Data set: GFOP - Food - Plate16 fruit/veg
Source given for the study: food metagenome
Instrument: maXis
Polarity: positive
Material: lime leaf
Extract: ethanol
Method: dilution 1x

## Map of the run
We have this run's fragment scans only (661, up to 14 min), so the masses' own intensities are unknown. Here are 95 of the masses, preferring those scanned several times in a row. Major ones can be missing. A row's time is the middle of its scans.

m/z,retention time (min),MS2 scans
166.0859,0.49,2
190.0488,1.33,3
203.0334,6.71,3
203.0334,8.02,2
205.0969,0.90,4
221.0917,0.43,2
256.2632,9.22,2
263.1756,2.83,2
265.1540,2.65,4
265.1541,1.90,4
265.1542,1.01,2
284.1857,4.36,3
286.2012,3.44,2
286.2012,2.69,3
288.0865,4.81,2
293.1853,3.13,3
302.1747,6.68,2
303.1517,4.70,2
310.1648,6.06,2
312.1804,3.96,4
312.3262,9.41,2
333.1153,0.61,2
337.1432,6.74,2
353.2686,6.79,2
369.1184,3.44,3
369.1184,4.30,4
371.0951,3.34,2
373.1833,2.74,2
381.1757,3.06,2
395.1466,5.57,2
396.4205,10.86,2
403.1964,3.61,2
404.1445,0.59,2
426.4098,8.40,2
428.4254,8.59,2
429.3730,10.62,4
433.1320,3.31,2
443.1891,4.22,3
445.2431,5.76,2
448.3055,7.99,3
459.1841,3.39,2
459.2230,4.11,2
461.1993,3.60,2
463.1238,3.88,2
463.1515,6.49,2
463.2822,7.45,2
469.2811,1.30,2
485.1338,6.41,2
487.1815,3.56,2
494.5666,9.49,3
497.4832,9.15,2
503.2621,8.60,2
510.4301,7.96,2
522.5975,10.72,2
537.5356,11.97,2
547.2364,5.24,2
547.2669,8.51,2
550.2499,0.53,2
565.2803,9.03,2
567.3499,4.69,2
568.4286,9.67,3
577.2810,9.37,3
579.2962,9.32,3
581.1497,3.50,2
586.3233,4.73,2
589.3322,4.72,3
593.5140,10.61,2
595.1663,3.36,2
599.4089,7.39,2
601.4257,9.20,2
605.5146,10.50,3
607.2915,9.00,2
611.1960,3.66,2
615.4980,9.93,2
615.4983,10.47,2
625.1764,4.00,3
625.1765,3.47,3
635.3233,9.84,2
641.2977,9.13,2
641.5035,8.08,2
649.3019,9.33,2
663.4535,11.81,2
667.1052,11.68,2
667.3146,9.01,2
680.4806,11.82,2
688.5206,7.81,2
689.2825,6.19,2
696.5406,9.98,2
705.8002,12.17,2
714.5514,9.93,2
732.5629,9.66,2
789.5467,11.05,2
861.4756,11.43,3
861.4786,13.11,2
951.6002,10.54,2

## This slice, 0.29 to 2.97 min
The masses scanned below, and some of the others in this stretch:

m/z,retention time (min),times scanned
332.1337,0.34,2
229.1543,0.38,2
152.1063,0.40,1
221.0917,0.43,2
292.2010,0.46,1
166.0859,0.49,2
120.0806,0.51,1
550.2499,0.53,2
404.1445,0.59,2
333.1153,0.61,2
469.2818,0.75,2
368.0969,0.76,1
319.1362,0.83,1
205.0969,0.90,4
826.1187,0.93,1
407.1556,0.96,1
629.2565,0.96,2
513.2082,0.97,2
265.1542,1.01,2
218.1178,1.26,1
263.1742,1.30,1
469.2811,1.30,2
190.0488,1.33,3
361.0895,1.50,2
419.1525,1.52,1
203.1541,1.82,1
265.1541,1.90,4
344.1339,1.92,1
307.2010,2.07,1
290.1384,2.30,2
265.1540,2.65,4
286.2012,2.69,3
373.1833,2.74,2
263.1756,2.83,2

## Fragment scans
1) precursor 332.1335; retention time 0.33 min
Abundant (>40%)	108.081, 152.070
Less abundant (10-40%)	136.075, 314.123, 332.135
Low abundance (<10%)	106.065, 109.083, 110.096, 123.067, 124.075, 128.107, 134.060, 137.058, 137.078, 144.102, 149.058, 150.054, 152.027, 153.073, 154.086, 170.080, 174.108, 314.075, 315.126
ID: Tentatively Pyridoxine + O-Hex, Cc1ncc(COC2OC(CO)C(O)C(O)C2O)c(CO)c1O or a related isomer (C14H21NO8, [M+H]+). (p = 0.67).
Structure candidates for C14H21NO8 [M+H]+, most likely first:
  Pyridoxine + O-Hex, Cc1ncc(COC2OC(CO)C(O)C(O)C2O)c(CO)c1O (24%)
  Cc1ncc(COCC2OC(O)C(O)C(O)C2O)c(CO)c1O (6%)
  Cc1ncc(COC2(CO)OC(CO)C(O)C2O)c(CO)c1O (4%)
  not listed (66%)
Annotated peaks:
  108.081: C7H10N+
  124.075: C7H10NO+
  134.060: C8H8NO+
  136.075: C8H10NO+
  152.070: C8H10NO2+
  314.123: C14H20NO7+ (H2O lost)
  332.135: C14H22NO8+ precursor

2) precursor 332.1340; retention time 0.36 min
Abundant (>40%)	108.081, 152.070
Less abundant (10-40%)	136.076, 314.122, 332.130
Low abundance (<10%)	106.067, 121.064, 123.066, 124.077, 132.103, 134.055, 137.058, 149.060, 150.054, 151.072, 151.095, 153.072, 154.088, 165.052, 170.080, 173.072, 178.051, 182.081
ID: Tentatively Pyridoxine + O-Hex, Cc1ncc(COC2OC(CO)C(O)C(O)C2O)c(CO)c1O or a related isomer (C14H21NO8, [M+H]+). (p = 0.66). Likely class: Pyridines and derivatives.
Structure candidates for C14H21NO8 [M+H]+, most likely first:
  Pyridoxine + O-Hex, Cc1ncc(COC2OC(CO)C(O)C(O)C2O)c(CO)c1O (23%)
  Cc1ncc(COCC2OC(O)C(O)C(O)C2O)c(CO)c1O (6%)
  Cc1ncc(COC2(CO)OC(CO)C(O)C2O)c(CO)c1O (4%)
  not listed (67%)
Annotated peaks:
  108.081: C7H10N+
  136.076: C8H10NO+
  149.060: C9H9O2+
  150.054: C8H8NO2+
  152.070: C8H10NO2+
  170.080: C8H12NO3+
  182.081: C9H12NO3+
  314.122: C14H20NO7+ (H2O lost)
  332.130: C14H22NO8+ precursor

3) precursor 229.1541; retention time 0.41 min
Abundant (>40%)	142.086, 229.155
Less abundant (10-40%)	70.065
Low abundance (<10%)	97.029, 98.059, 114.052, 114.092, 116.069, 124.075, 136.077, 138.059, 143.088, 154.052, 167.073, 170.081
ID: Ion formula probably C11H21N2O3+. The call may need more than this one scan. (p = 0.78).
Structure candidates for C11H20N2O3 [M+H]+, most likely first:
  Tmap, CC(C(=O)N1CCCC1C(=O)[O-])[N+](C)(C)C (50%)
  not listed (50%)
Annotated peaks:
  70.065: C4H8N+
  124.075: C7H10NO+
  142.086: C7H12NO2+ (C4H9NO lost)
  170.081: C8H12NO3+ (C3H9N lost)
  229.155: C11H21N2O3+ precursor

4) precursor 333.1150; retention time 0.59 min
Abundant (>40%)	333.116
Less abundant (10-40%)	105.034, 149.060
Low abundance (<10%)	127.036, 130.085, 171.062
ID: Precursor loses C6H10O5 to 171.062.

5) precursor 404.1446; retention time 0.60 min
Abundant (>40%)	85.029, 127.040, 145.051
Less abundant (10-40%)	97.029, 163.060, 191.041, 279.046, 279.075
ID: Small ions: 127.040 C6H7O3+, 97.029 C5H5O2+, 85.029 C4H5O2+.

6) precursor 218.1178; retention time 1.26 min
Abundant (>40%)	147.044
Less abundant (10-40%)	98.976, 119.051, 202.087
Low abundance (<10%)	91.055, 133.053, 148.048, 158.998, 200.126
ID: Ion formula probably C13H16NO2+. Possibly formed in the source. (p = 0.85).
Annotated peaks:
  147.044: C9H7O2+ (C4H9N lost)
  202.087: C12H12NO2+ (CH4 lost)

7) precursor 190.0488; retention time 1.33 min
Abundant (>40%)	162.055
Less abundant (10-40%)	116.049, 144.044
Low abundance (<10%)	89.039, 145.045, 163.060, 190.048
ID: [M+H]+ of C10H7NO3, probably Kynurenic acid, O=C(O)c1cc(=O)c2ccccc2[nH]1. (p = 0.80). Likely class: Quinolines and derivatives.
Structure candidates for C10H7NO3 [M+H]+, most likely first:
  Kynurenic acid, O=C(O)c1cc(=O)c2ccccc2[nH]1 (80%)
  8-hydroxy-2-quinolinecarboxylic acid, O=C(O)c1ccc2cccc(O)c2n1 (5%)
  not listed (15%)
Annotated peaks:
  89.039: C7H5+
  116.049: C8H6N+ (C2H2O3 lost)
  144.044: C9H6NO+ (CH2O2 lost)
  162.055: C9H8NO2+ (CO lost)
  190.048: C10H8NO3+ precursor

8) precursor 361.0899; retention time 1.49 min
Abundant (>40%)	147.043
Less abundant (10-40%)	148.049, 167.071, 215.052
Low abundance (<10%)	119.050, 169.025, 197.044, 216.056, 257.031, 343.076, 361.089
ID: [M+Na]+ of C16H18O8; probably O=C(C=Cc1ccc(O)cc1)OC1CC(O)(C(=O)O)CC(O)C1O or a near isomer. (p = 0.85).
Structure candidates for C16H18O8 [M+Na]+, most likely first:
  O=C(C=Cc1ccc(O)cc1)OC1CC(O)(C(=O)O)CC(O)C1O (20%)
  4-P-Coumaroylquinic acid, O=C(C=Cc1ccc(O)cc1)OC1C(O)CC(O)(C(=O)O)CC1O (11%)
  O=C(C=Cc1ccc(O)cc1)OC(=O)C1(O)CC(O)C(O)C(O)C1 (4%)
  not listed (65%)
Annotated peaks:
  147.043: C9H7O2+
  197.044: C9H9O5+
  215.052: C7H12NaO6+
  361.089: C16H18NaO8+ precursor

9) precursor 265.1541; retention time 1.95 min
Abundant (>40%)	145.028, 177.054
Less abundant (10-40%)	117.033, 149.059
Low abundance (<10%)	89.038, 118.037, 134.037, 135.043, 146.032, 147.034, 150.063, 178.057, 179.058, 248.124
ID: [M+H]+ of Feruloylputrescine (C14H20N2O3); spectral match. c1cc(O)c(OC)cc1C=CC(=O)NCCCCN.
Annotated peaks:
  89.038: C7H5+
  117.033: C8H5O+
  145.028: C9H5O2+
  149.059: C9H9O2+ from *C=Cc1ccc(O)c(OC)c1
  177.054: C10H9O3+ feruloyl acylium

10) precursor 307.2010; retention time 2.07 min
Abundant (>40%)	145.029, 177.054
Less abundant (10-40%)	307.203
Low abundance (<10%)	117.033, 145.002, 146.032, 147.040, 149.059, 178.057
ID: Ion formula probably C17H27N2O3+. (p = 0.69).
Annotated peaks:
  117.033: C8H5O+
  145.029: C9H5O2+
  149.059: C9H9O2+
  177.054: C10H9O3+
  307.203: C17H27N2O3+ precursor

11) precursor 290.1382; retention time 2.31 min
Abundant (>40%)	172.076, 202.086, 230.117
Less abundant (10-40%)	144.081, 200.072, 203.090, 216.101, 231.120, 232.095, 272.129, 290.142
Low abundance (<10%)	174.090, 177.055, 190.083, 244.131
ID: C16H20NO4+; most likely C16H19NO4 as [M+H]+. No structure assigned. (p = 0.97).
Annotated peaks:
  144.081: C10H10N+
  172.076: C11H10NO+
  174.090: C11H12NO+
  177.055: C10H9O3+
  202.086: C12H12NO2+ (C4H8O2 lost)
  216.101: C13H14NO2+ (C3H6O2 lost)
  230.117: C14H16NO2+ (C2H4O2 lost)
  272.129: C16H18NO3+ (H2O lost)

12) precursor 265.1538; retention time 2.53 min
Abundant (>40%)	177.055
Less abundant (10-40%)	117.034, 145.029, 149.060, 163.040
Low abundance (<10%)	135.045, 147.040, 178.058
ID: Formula C14H20N2O3, ion [M+H]+. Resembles Feruloylputrescine (COc1cc(C=CC(=O)NCCCCN)ccc1O) but not peak for peak; possibly an isomer.
Annotated peaks:
  117.034: C8H5O+
  135.045: C8H7O2+
  145.029: C9H5O2+
  149.060: C9H9O2+
  177.055: C10H9O3+ (C4H12N2 lost)

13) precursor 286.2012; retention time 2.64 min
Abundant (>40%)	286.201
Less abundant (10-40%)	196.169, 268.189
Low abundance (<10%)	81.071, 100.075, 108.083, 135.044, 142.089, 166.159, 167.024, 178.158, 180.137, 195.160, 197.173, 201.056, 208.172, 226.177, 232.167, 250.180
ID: Composition C15H28NO4+; not identified further. (p = 0.98).
Annotated peaks:
  100.075: C5H10NO+
  135.044: C8H7O2+
  166.159: C11H20N+
  178.158: C12H20N+
  180.137: C11H18NO+
  196.169: C12H22NO+ (C3H6O3 lost)
  250.180: C15H24NO2+ (2 H2O lost)
  268.189: C15H26NO3+ (H2O lost)
  286.201: C15H28NO4+ precursor

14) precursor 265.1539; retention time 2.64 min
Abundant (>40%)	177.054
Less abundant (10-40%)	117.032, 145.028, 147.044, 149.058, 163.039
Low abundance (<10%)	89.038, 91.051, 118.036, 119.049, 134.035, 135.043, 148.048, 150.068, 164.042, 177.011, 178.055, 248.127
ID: [M+H]+ of C14H20N2O3. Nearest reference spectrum Feruloylputrescine, COc1cc(C=CC(=O)NCCCCN)ccc1O; the fit is partial, so an isomer is as likely.
Annotated peaks:
  89.038: C7H5+
  135.043: C8H7O2+
  145.028: C9H5O2+
  147.044: C9H7O2+
  177.054: C10H9O3+ (C4H12N2 lost)
  248.127: C14H18NO3+ (NH3 lost)

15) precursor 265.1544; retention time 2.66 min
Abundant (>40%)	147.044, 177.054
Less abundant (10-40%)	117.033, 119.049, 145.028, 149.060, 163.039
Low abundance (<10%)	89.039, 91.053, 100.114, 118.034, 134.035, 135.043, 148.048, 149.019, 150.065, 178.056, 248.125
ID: [M+H]+ of C14H20N2O3; best candidate, uncertain: COc1ccc(C=CC(=O)NCCCCN)cc1O. (p = 0.65). Likely class: Cinnamic acids and derivatives.
Structure candidates for C14H20N2O3 [M+H]+, most likely first:
  COc1ccc(C=CC(=O)NCCCCN)cc1O (65%)
  Feruloylputrescine, COc1cc(C=CC(=O)NCCCCN)ccc1O (16%)
  not listed (19%)
Annotated peaks:
  89.039: C7H5+
  117.033: C8H5O+
  119.049: C8H7O+
  145.028: C9H5O2+
  147.044: C9H7O2+
  149.060: C9H9O2+
  163.039: C9H7O3+
  177.054: C10H9O3+ (C4H12N2 lost)

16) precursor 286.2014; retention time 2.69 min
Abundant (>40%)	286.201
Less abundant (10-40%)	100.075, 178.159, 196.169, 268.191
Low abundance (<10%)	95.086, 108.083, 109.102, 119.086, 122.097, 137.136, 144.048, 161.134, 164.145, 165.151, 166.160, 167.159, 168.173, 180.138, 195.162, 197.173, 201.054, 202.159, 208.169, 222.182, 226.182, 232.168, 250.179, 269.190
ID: Composition C15H28NO4+; not identified further. (p = 0.98).
Annotated peaks:
  95.086: C7H11+
  100.075: C5H10NO+
  119.086: C9H11+
  122.097: C8H12N+
  166.160: C11H20N+
  168.173: C11H22N+
  178.159: C12H20N+
  180.138: C11H18NO+
  196.169: C12H22NO+ (C3H6O3 lost)
  202.159: C14H20N+
  208.169: C13H22NO+ (C2H6O3 lost)
  232.168: C15H22NO+ (3 H2O lost)
  250.179: C15H24NO2+ (2 H2O lost)
  268.191: C15H26NO3+ (H2O lost)
  286.201: C15H28NO4+ precursor

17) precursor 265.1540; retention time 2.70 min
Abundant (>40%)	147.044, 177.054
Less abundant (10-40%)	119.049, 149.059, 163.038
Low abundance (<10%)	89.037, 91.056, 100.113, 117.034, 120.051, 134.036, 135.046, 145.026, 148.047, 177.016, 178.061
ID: C14H21N2O3+; most likely C14H20N2O3 as [M+H]+. No structure assigned. (p = 0.93).
Structure candidates for C14H20N2O3 [M+H]+, most likely first:
  Feruloylputrescine, COc1cc(C=CC(=O)NCCCCN)ccc1O (44%)
  COc1ccc(C=CC(=O)NCCCCN)cc1O (10%)
  not listed (46%)
Annotated peaks:
  117.034: C8H5O+
  119.049: C8H7O+
  147.044: C9H7O2+
  149.059: C9H9O2+
  163.038: C9H7O3+
  177.054: C10H9O3+ (C4H12N2 lost)

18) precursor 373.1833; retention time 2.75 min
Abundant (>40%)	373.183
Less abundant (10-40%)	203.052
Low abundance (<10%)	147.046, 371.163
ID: Ion formula probably C16H30NaO8+. (p = 0.87).
Structure candidates for C16H30O8 [M+Na]+, most likely first:
  distyloside A, CC(C)(O)C1CCC(C)(OC2OC(CO)C(O)C(O)C2O)C(O)C1 (12%)
  p-Menthane-1,7,8-triol 8-glucoside, CC(C)(OC1OC(CO)C(O)C(O)C1O)C1CCC(O)(CO)CC1 (7%)
  CC(=CCOC1OC(CO)C(O)C(O)C1O)CCC(O)C(C)(C)O (6%)
  p-Menthane-1,2,8-triol 8-glucoside, CC1(O)CCC(C(C)(C)OC2OC(CO)C(O)C(O)C2O)CC1O (5%)
  not listed (70%)
Annotated peaks:
  203.052: C6H12NaO6+
  373.183: C16H30NaO8+ precursor

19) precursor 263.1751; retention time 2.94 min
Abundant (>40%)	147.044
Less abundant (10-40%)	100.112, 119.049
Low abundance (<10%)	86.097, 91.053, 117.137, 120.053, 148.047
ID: C15H23N2O2+; most likely C15H22N2O2 as [M+H]+. No structure assigned. (p = 0.98).
Structure candidates for C15H22N2O2 [M+H]+, most likely first:
  CNCCCCCNC(=O)C=Cc1ccc(O)cc1 (in silico) (10%)
  N-(6-aminohexyl)-3-(4-hydroxyphenyl)prop-2-enamide, NCCCCCCNC(=O)C=Cc1ccc(O)cc1 (in silico) (4%)
  CN(CCCCCN)C(=O)C=Cc1ccc(O)cc1 (in silico) (3%)
  not listed (83%)
Annotated peaks:
  86.097: C5H12N+
  91.053: C7H7+
  100.112: C6H14N+
  119.049: C8H7O+
  147.044: C9H7O2+

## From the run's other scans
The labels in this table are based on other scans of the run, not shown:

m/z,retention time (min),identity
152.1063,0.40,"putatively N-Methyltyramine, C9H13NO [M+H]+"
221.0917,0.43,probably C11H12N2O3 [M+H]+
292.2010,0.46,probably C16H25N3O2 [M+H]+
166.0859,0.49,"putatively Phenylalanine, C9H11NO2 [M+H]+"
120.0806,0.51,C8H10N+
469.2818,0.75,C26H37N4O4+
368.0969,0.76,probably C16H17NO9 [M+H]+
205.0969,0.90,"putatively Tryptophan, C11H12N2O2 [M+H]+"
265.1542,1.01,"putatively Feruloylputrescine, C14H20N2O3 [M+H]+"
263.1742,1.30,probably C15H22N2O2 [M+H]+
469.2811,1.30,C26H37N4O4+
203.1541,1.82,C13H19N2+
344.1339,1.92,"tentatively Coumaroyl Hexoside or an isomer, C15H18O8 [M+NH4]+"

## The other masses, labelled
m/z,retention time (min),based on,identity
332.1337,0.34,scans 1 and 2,"tentatively Pyridoxine + O-Hex or an isomer, C14H21NO8 [M+H]+"
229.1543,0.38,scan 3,tentatively C11H21N2O3+
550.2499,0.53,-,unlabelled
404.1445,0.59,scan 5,unlabelled
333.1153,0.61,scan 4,unlabelled
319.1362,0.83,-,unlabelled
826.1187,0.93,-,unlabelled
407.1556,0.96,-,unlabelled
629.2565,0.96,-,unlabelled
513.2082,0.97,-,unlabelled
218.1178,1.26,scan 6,tentatively C13H16NO2+
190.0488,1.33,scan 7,"likely Kynurenic acid, C10H7NO3 [M+H]+"
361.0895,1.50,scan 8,"likely O=C(C=Cc1ccc(O)cc1)OC1CC(O)(C(=O)O)CC(O)C1O or an isomer, C16H18O8 [M+Na]+"
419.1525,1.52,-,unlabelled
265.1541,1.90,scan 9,"putatively Feruloylputrescine, C14H20N2O3 [M+H]+"
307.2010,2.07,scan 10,tentatively C17H27N2O3+
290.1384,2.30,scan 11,probably C16H19NO4 [M+H]+
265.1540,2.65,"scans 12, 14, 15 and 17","tentatively Feruloylputrescine or an isomer, C14H20N2O3 [M+H]+"
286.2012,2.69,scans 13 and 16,C15H28NO4+
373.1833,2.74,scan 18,tentatively C16H30NaO8+
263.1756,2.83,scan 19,probably C15H22N2O2 [M+H]+